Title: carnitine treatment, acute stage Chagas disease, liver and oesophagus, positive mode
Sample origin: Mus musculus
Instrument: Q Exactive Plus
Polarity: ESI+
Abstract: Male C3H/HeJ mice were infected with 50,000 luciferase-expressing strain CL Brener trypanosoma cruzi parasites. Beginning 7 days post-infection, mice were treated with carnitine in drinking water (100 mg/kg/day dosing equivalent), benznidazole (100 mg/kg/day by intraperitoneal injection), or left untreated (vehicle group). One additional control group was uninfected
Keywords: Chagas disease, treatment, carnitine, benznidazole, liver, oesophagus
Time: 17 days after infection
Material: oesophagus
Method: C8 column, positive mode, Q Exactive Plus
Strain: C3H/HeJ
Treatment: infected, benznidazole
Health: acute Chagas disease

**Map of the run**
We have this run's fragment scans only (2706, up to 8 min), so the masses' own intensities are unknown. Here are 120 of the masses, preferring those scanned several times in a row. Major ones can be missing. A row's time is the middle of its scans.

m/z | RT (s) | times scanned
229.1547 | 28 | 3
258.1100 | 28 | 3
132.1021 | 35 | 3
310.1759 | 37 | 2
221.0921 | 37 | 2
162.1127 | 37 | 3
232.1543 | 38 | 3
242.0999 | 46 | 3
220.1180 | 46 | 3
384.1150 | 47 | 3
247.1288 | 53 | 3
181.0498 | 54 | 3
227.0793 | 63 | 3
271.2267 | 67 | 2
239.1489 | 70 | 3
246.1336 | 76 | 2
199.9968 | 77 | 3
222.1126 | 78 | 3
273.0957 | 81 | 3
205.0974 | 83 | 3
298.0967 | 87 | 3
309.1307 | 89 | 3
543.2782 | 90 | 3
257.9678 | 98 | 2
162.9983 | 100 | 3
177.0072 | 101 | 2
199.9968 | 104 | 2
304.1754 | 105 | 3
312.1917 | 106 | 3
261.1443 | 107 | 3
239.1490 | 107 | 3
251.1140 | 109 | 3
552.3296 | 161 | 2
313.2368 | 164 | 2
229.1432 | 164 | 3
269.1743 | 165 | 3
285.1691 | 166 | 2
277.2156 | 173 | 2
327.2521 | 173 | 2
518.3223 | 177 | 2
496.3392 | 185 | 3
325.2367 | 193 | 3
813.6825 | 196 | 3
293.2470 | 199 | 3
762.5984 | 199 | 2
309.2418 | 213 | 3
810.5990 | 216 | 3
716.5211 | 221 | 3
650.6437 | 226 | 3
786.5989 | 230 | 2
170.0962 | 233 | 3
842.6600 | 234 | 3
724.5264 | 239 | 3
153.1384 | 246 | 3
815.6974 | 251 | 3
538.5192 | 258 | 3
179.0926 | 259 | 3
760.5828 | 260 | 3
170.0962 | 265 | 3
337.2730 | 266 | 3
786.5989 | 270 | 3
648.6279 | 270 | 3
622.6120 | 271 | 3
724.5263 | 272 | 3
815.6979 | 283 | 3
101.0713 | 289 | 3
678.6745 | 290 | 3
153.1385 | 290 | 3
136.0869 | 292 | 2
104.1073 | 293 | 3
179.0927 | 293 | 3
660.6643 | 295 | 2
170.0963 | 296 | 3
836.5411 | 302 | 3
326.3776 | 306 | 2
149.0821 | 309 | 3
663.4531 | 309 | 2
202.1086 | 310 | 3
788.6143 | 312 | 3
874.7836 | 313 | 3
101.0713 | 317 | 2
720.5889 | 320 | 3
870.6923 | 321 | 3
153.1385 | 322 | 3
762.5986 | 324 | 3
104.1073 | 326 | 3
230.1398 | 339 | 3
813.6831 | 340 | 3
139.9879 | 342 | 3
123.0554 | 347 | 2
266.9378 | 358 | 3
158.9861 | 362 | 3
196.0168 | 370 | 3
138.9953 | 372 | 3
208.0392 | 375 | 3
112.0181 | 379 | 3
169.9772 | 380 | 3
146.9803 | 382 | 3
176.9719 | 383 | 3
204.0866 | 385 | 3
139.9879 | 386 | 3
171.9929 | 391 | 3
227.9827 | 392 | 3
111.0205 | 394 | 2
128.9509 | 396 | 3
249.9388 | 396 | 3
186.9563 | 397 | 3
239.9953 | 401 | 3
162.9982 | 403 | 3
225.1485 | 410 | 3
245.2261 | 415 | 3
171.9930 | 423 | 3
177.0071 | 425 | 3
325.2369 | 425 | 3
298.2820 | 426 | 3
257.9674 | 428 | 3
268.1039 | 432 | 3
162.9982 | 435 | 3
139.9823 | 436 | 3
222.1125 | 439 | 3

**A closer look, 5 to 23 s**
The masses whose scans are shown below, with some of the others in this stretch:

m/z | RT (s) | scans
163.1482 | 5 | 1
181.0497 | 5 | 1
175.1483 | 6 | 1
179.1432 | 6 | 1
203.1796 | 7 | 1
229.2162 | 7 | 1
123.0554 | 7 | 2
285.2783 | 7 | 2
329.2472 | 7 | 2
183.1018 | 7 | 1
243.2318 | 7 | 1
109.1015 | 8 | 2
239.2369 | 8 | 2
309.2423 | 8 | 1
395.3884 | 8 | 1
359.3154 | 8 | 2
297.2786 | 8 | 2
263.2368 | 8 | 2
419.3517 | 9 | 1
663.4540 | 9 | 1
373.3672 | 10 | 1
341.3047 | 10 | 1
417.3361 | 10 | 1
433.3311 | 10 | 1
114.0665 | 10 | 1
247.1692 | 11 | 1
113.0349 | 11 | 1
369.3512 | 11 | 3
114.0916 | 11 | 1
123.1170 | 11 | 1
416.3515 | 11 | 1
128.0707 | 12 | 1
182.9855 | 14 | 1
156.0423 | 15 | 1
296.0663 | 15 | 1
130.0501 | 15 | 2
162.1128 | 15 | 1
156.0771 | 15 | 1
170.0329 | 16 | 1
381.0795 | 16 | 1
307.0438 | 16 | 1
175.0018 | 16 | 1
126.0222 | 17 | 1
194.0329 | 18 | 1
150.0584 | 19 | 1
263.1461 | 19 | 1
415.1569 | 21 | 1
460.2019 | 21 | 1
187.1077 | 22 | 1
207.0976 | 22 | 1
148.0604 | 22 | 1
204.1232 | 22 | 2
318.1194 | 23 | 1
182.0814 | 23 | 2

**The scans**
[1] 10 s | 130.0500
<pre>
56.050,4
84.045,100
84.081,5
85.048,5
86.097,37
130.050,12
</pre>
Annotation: Likely Pyroglutamic acid, O=C1CCC(C(=O)O)N1 or a close isomer (C5H7NO3, [M+H]+). (p = 0.77).
Assigned peaks: m/z 56.050 C3H6N+ (loss of C2H2O3); m/z 84.045 C4H6NO+ (loss of CH2O2); m/z 130.050 C5H8NO3+ (precursor)
Candidates for C5H7NO3 [M+H]+, with the chance of each: Pyroglutamic acid, O=C1CCC(C(=O)O)N1 0.39; 4-hydroxy-2,3-dihydro-1H-pyrrole-2-carboxylic acid, O=C(O)C1CC(O)=CN1 0.03; something else 0.58

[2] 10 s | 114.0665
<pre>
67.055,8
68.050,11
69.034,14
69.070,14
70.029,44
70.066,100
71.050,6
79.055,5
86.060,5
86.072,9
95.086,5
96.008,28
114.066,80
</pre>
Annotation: Likely formula C4H7N3O ([M+H]+, ion C4H8N3O+).

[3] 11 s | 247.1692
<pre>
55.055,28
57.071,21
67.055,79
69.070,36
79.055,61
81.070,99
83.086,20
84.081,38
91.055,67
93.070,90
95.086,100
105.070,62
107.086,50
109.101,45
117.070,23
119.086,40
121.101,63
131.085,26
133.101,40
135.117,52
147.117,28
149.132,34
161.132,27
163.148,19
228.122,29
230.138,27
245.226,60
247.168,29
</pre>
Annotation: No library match. No confident formula. Low-mass fragments fit 163.148 C12H19+, 161.132 C12H17+, 149.132 C11H17+, 147.117 C11H15+, 135.117 C10H15+, 133.101 C10H13+, 131.085 C10H11+, 121.101 C9H13+, 119.086 C9H11+, 117.070 C9H9+, 109.101 C8H13+, 107.086 C8H11+, 105.070 C8H9+, 95.086 C7H11+, 93.070 C7H9+, 91.055 C7H7+, 84.081 C5H10N+, 83.086 C6H11+, 81.070 C6H9+, 79.055 C6H7+, 69.070 C5H9+, 67.055 C5H7+, 57.071 C4H9+, 55.055 C4H7+.

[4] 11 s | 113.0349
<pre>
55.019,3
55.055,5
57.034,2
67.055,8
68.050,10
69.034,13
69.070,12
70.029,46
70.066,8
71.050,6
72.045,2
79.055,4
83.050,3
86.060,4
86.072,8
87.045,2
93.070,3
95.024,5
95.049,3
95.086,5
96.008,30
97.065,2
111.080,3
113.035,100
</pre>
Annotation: Likely Uracil, O=c1cc[nH]c(=O)[nH]1 (C4H4N2O2, [M+H]+). (p = 0.71). Likely class: Diazines.
Assigned peaks: m/z 55.019 C3H3O+ (loss of CH2N2O); m/z 57.034 C3H5O+ (loss of CN2O); m/z 70.029 C3H4NO+ (loss of HNCO); m/z 95.024 C4H3N2O+ (loss of H2O); m/z 96.008 C4H2NO2+ (loss of NH3); m/z 113.035 C4H5N2O2+ (precursor)
Candidates for C4H4N2O2 [M+H]+, with the chance of each: Uracil, O=c1cc[nH]c(=O)[nH]1 0.71; something else 0.29

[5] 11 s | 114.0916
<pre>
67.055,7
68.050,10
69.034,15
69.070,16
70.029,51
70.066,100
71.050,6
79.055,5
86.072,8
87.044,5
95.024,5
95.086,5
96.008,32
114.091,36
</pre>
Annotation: Likely formula C6H11NO ([M+H]+, ion C6H12NO+). (p = 0.80).
Assigned peaks: m/z 67.055 C5H7+ (loss of CH5NO); m/z 68.050 C4H6N+ (loss of C2H6O); m/z 69.034 C4H5O+ (loss of C2H7N); m/z 69.070 C5H9+ (loss of CH3NO); m/z 70.029 C3H4NO+ (loss of C3H8); m/z 70.066 C4H8N+ (loss of C2H4O); m/z 71.050 C4H7O+ (loss of C2H5N); m/z 79.055 C6H7+ (loss of H2O + NH3); m/z 114.091 C6H12NO+ (precursor)

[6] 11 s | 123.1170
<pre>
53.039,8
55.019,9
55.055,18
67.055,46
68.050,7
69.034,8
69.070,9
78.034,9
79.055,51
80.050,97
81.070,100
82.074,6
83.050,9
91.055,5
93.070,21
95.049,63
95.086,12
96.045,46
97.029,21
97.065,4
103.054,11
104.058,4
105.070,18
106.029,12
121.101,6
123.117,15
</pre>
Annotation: Ion formula C9H15+; adduct and structure open.

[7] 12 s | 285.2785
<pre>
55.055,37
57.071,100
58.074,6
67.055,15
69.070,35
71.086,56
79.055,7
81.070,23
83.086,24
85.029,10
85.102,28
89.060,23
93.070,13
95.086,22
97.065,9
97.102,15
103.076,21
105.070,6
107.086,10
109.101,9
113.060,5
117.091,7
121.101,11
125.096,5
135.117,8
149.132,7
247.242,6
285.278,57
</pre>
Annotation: Tentatively stearic acid, CCCCCCCCCCCCCCCCCC(=O)O or a related isomer (C18H36O2, [M+H]+). (p = 0.51).
Assigned peaks: m/z 55.055 C4H7+; m/z 57.071 C4H9+; m/z 67.055 C5H7+; m/z 69.070 C5H9+; m/z 71.086 C5H11+; m/z 79.055 C6H7+; m/z 81.070 C6H9+; m/z 83.086 C6H11+; m/z 85.102 C6H13+; m/z 93.070 C7H9+; m/z 95.086 C7H11+; m/z 97.065 C6H9O+; m/z 97.102 C7H13+; m/z 103.076 C5H11O2+; m/z 107.086 C8H11+; m/z 109.101 C8H13+; m/z 117.091 C6H13O2+; m/z 121.101 C9H13+; m/z 125.096 C8H13O+; m/z 135.117 C10H15+; m/z 149.132 C11H17+; m/z 285.278 C18H37O2+ (precursor)

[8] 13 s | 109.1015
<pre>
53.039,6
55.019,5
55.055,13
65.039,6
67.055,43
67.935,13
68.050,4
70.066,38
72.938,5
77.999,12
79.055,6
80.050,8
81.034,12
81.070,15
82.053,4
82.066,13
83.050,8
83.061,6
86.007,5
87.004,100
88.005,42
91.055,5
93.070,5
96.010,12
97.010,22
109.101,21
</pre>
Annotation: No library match. No confident formula. Precursor loses C2H4 to 81.070, C3H6 to 67.055. Low-mass fragments fit 81.070 C6H9+, 79.055 C6H7+, 67.055 C5H7+, 65.039 C5H5+, 55.055 C4H7+, 53.039 C4H5+.

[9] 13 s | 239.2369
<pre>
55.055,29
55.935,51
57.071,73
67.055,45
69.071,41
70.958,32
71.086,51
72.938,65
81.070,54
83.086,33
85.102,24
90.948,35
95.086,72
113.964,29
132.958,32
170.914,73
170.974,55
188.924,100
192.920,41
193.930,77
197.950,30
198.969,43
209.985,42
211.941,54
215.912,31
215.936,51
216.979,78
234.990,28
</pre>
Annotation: Best ion formula, uncertain: C16H31O+. Much of the strong signal is not assigned to this ion.

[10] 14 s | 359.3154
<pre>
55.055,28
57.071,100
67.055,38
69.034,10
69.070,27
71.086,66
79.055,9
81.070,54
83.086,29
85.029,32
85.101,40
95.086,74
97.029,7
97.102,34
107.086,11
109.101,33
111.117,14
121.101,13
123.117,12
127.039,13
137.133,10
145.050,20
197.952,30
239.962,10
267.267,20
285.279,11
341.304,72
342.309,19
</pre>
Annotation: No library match. No confident formula. Low-mass fragments fit 145.050 C6H9O4+, 137.133 C10H17+, 127.039 C6H7O3+, 123.117 C9H15+, 121.101 C9H13+, 111.117 C8H15+, 109.101 C8H13+, 107.086 C8H11+, 97.102 C7H13+, 97.029 C5H5O2+, 95.086 C7H11+, 85.101 C6H13+, 85.029 C4H5O2+, 83.086 C6H11+, 81.070 C6H9+, 79.055 C6H7+, 71.086 C5H11+, 69.070 C5H9+, 69.034 C4H5O+, 67.055 C5H7+, 57.071 C4H9+, 55.055 C4H7+.

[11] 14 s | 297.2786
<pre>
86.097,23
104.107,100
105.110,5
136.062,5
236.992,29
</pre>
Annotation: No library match. No confident formula. Low-mass fragments fit 86.097 C5H12N+.

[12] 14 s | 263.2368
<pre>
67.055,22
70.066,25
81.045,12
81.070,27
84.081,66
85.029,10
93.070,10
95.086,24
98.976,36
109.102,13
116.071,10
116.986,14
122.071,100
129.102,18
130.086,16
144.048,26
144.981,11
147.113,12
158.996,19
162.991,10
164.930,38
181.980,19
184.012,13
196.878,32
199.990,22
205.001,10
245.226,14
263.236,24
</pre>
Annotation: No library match. No confident formula. Low-mass fragments fit 109.102 C8H13+, 95.086 C7H11+, 93.070 C7H9+, 81.070 C6H9+, 67.055 C5H7+.

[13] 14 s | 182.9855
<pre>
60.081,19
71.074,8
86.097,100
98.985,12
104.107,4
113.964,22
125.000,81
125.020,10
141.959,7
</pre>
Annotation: Likely iron adduct ion: FeC5H7N2O2+. This scan alone may not settle the call. (p = 0.91)

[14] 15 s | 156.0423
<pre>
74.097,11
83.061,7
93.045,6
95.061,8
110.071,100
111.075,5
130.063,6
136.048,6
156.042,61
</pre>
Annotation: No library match. No confident formula. Low-mass fragments fit 93.045 C5H5N2+.

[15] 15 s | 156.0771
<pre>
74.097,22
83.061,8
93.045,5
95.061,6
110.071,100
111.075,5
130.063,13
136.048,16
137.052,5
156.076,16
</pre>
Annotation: Likely histidine, NC(Cc1c[nH]cn1)C(=O)O (C6H9N3O2, [M+H]+). (p = 0.89).
Assigned peaks: m/z 83.061 C4H7N2+ from *Cc1c[nH]cn1; m/z 93.045 C5H5N2+ (loss of CH5NO2); m/z 95.061 C5H7N2+ (loss of CH3NO2); m/z 110.071 C5H8N3+ histidine immonium; m/z 156.076 C6H10N3O2+ (precursor)
Candidates for C6H9N3O2 [M+H]+, with the chance of each: histidine, NC(Cc1c[nH]cn1)C(=O)O 0.89; something else 0.11

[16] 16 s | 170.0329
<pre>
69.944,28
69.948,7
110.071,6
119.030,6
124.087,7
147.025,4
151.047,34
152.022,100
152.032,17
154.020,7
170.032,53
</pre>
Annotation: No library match. No confident formula.

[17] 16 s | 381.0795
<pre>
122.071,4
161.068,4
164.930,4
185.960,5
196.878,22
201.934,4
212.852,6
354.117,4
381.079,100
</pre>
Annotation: Likely inorganic or metal-containing ion. (p = 0.65)

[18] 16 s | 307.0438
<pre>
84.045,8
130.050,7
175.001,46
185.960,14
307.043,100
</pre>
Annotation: Likely Inosine, O=c1nc[nH]c2c1ncn2C1OC(CO)C(O)C1O (C10H12N4O5, [M+K]+). Another ion of the same compound would help confirm this. (p = 0.71).
Assigned peaks: m/z 84.045 C4H6NO+; m/z 130.050 C5H8NO3+; m/z 175.001 C5H4KN4O+; m/z 307.043 C10H12KN4O5+ (precursor)

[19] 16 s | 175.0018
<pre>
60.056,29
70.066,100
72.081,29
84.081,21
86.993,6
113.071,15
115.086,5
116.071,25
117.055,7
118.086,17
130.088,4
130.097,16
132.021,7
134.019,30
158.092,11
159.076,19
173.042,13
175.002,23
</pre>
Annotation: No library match. No confident formula.

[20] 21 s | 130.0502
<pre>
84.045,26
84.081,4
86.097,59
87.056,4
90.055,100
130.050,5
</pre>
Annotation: Ion formula C5H8NO3+; adduct and structure open. (p = 0.99).
Assigned peaks: m/z 84.045 C4H6NO+ (loss of CH2O2); m/z 130.050 C5H8NO3+ (precursor)

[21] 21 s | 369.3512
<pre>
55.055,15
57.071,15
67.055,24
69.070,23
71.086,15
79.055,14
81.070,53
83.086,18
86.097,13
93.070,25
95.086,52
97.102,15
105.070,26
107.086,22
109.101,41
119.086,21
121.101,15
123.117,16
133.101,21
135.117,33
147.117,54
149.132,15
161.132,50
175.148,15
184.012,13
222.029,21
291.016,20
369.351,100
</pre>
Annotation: Level 4: C27H45+.
Assigned peaks: m/z 55.055 C4H7+; m/z 57.071 C4H9+; m/z 67.055 C5H7+; m/z 69.070 C5H9+; m/z 71.086 C5H11+; m/z 79.055 C6H7+; m/z 81.070 C6H9+; m/z 83.086 C6H11+; m/z 93.070 C7H9+; m/z 95.086 C7H11+; m/z 97.102 C7H13+; m/z 105.070 C8H9+; m/z 107.086 C8H11+; m/z 109.101 C8H13+; m/z 119.086 C9H11+; m/z 121.101 C9H13+; m/z 123.117 C9H15+; m/z 133.101 C10H13+; m/z 135.117 C10H15+; m/z 147.117 C11H15+; m/z 149.132 C11H17+; m/z 161.132 C12H17+; m/z 175.148 C13H19+; m/z 369.351 C27H45+ (precursor)

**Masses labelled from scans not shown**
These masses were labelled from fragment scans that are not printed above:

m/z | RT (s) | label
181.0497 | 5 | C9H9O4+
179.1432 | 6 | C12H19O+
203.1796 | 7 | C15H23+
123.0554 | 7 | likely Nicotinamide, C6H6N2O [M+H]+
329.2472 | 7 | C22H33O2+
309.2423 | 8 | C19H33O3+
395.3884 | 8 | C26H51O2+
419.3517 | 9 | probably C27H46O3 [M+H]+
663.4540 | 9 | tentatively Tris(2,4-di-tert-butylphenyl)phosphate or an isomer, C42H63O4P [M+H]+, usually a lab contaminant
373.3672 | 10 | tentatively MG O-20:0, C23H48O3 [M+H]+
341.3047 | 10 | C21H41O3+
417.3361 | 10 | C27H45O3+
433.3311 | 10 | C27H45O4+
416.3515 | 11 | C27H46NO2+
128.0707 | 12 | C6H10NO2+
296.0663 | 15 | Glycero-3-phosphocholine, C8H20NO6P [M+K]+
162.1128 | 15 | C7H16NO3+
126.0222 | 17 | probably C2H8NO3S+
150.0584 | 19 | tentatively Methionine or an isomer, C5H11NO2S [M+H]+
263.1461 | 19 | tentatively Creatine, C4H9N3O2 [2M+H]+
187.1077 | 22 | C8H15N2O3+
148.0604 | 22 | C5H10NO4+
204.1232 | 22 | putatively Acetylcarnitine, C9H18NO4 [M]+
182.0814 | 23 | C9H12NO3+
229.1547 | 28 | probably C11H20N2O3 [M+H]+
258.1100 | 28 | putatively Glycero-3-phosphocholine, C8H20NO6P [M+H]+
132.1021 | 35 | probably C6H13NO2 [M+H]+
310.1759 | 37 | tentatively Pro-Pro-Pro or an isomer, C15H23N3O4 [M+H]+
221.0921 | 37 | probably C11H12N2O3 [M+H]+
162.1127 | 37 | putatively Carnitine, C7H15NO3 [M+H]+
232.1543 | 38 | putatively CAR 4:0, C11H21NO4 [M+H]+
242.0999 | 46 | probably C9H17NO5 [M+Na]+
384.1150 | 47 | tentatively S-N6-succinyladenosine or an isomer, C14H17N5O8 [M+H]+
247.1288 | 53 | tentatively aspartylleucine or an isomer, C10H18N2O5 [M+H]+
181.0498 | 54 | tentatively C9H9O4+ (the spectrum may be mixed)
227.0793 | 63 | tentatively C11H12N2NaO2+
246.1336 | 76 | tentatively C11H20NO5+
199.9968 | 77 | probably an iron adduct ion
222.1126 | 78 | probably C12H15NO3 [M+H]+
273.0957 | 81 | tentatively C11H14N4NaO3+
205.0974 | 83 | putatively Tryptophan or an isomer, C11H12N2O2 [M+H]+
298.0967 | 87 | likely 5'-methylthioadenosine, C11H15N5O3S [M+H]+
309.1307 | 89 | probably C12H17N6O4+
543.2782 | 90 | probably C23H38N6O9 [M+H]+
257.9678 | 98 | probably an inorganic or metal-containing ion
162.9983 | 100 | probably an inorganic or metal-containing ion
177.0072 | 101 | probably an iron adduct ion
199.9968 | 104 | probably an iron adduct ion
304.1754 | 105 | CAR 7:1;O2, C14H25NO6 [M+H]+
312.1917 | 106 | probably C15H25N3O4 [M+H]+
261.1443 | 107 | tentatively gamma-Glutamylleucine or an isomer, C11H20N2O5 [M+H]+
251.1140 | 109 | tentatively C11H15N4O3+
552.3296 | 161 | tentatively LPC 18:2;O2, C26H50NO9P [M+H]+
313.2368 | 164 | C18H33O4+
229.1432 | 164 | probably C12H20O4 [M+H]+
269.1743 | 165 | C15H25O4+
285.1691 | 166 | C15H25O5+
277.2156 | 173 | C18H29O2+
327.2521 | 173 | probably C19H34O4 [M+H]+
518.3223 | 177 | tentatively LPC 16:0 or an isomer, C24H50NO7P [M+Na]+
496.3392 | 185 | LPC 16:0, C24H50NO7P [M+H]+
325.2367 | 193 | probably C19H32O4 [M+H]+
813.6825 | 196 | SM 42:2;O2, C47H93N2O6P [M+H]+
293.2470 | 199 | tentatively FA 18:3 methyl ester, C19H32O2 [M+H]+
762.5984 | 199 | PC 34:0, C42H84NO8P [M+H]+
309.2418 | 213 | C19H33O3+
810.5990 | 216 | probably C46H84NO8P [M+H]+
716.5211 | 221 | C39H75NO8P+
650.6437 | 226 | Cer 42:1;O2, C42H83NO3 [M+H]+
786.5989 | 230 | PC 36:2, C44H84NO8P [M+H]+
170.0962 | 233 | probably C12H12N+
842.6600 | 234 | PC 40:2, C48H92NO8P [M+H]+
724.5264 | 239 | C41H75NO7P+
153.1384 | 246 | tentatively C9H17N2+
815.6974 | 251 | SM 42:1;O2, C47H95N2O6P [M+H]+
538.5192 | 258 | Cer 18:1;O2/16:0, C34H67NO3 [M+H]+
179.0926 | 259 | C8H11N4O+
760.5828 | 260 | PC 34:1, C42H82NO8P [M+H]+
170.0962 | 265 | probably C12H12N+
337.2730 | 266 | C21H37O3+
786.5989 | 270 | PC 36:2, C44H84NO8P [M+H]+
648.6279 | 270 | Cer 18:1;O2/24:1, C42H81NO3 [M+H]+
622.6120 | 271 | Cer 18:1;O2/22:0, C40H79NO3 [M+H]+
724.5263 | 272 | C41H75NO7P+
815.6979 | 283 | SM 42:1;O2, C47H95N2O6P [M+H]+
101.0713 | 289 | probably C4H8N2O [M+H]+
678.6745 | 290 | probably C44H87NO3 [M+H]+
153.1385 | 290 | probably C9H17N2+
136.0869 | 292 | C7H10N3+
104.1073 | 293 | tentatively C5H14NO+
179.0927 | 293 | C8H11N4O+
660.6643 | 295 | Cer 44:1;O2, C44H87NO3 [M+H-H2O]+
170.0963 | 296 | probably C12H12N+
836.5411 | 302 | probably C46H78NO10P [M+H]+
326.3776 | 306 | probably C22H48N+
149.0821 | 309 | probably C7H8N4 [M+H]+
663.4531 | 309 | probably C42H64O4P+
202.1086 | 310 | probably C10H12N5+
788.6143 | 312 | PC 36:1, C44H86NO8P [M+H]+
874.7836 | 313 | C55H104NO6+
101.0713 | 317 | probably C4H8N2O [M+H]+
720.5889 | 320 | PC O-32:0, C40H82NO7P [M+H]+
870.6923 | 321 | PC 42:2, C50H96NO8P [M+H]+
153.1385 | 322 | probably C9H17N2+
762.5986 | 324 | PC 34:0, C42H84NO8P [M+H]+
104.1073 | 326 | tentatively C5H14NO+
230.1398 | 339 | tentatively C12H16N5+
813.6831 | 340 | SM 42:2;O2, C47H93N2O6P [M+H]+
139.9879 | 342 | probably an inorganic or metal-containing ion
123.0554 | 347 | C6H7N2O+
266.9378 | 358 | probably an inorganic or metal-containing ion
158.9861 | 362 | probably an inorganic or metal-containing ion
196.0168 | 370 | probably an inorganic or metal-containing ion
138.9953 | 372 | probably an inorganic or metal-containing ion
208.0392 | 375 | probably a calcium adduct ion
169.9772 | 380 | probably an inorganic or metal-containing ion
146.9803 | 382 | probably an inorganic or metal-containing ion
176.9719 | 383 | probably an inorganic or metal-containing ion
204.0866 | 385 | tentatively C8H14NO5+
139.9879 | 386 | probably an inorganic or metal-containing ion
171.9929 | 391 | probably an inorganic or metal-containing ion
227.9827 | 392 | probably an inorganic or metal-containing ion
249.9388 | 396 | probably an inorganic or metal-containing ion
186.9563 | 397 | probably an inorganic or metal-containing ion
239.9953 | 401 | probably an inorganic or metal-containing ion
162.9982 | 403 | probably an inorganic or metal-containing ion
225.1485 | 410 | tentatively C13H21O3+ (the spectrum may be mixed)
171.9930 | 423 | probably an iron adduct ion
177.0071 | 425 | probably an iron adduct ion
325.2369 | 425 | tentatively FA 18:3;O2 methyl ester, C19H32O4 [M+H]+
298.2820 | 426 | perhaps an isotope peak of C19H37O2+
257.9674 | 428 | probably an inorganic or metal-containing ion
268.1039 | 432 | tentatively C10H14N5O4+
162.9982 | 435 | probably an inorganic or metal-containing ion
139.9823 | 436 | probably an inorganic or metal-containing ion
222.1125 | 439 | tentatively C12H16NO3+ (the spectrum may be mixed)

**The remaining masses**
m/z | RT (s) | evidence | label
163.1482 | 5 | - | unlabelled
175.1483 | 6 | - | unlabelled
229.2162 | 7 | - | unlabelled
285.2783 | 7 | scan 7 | tentatively stearic acid or an isomer, C18H36O2 [M+H]+
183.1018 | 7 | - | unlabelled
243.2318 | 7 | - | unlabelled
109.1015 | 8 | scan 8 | unlabelled
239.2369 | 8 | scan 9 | tentatively C16H31O+ (the spectrum may be mixed)
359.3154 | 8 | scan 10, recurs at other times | unlabelled (perhaps background, or a peak's tail)
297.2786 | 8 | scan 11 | unlabelled
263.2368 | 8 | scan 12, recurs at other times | unlabelled (perhaps background, or a peak's tail)
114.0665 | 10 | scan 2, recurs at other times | probably C4H7N3O [M+H]+ (perhaps background, or a peak's tail)
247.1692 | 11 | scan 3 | unlabelled
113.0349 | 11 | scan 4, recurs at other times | likely Uracil, C4H4N2O2 [M+H]+ (perhaps background, or a peak's tail)
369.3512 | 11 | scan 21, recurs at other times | C27H45+ (perhaps background, or a peak's tail)
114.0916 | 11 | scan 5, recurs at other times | probably C6H11NO [M+H]+ (perhaps background, or a peak's tail)
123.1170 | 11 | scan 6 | probably C9H15+
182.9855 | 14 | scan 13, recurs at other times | probably an iron adduct ion (perhaps background, or a peak's tail)
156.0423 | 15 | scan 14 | unlabelled
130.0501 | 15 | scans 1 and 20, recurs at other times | likely Pyroglutamic acid or an isomer, C5H7NO3 [M+H]+ (perhaps background, or a peak's tail)
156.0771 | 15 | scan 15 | likely histidine, C6H9N3O2 [M+H]+
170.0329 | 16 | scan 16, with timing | probably [M+K]+ of the molecule that gives 263.1461 (tentatively Creatine)
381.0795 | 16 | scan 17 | probably an inorganic or metal-containing ion
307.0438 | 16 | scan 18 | likely Inosine, C10H12N4O5 [M+K]+
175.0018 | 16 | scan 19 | unlabelled
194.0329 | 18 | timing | probably [M+K]+ of the molecule that gives 156.0771 (likely histidine)
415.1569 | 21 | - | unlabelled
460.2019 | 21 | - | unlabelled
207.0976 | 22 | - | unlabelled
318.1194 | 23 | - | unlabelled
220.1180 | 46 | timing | probably [M+H]+ of the molecule that gives 242.0999 (C9H17NO5)
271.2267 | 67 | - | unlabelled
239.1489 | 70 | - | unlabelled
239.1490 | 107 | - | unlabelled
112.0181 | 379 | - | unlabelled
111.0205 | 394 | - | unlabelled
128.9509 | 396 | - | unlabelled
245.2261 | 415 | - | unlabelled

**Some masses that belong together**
- At 15 s, 2 masses probably come from one molecule, likely histidine (C6H9N3O2): 156.0771 [M+H]+ and 194.0329 [M+K]+.
- At 19 s, 2 masses probably come from one molecule, tentatively Creatine (C4H9N3O2): 263.1461 [2M+H]+ and 170.0329 [M+K]+.
- At 46 s, 2 masses probably come from one molecule, C9H17NO5: 242.0999 [M+Na]+ and 220.1180 [M+H]+.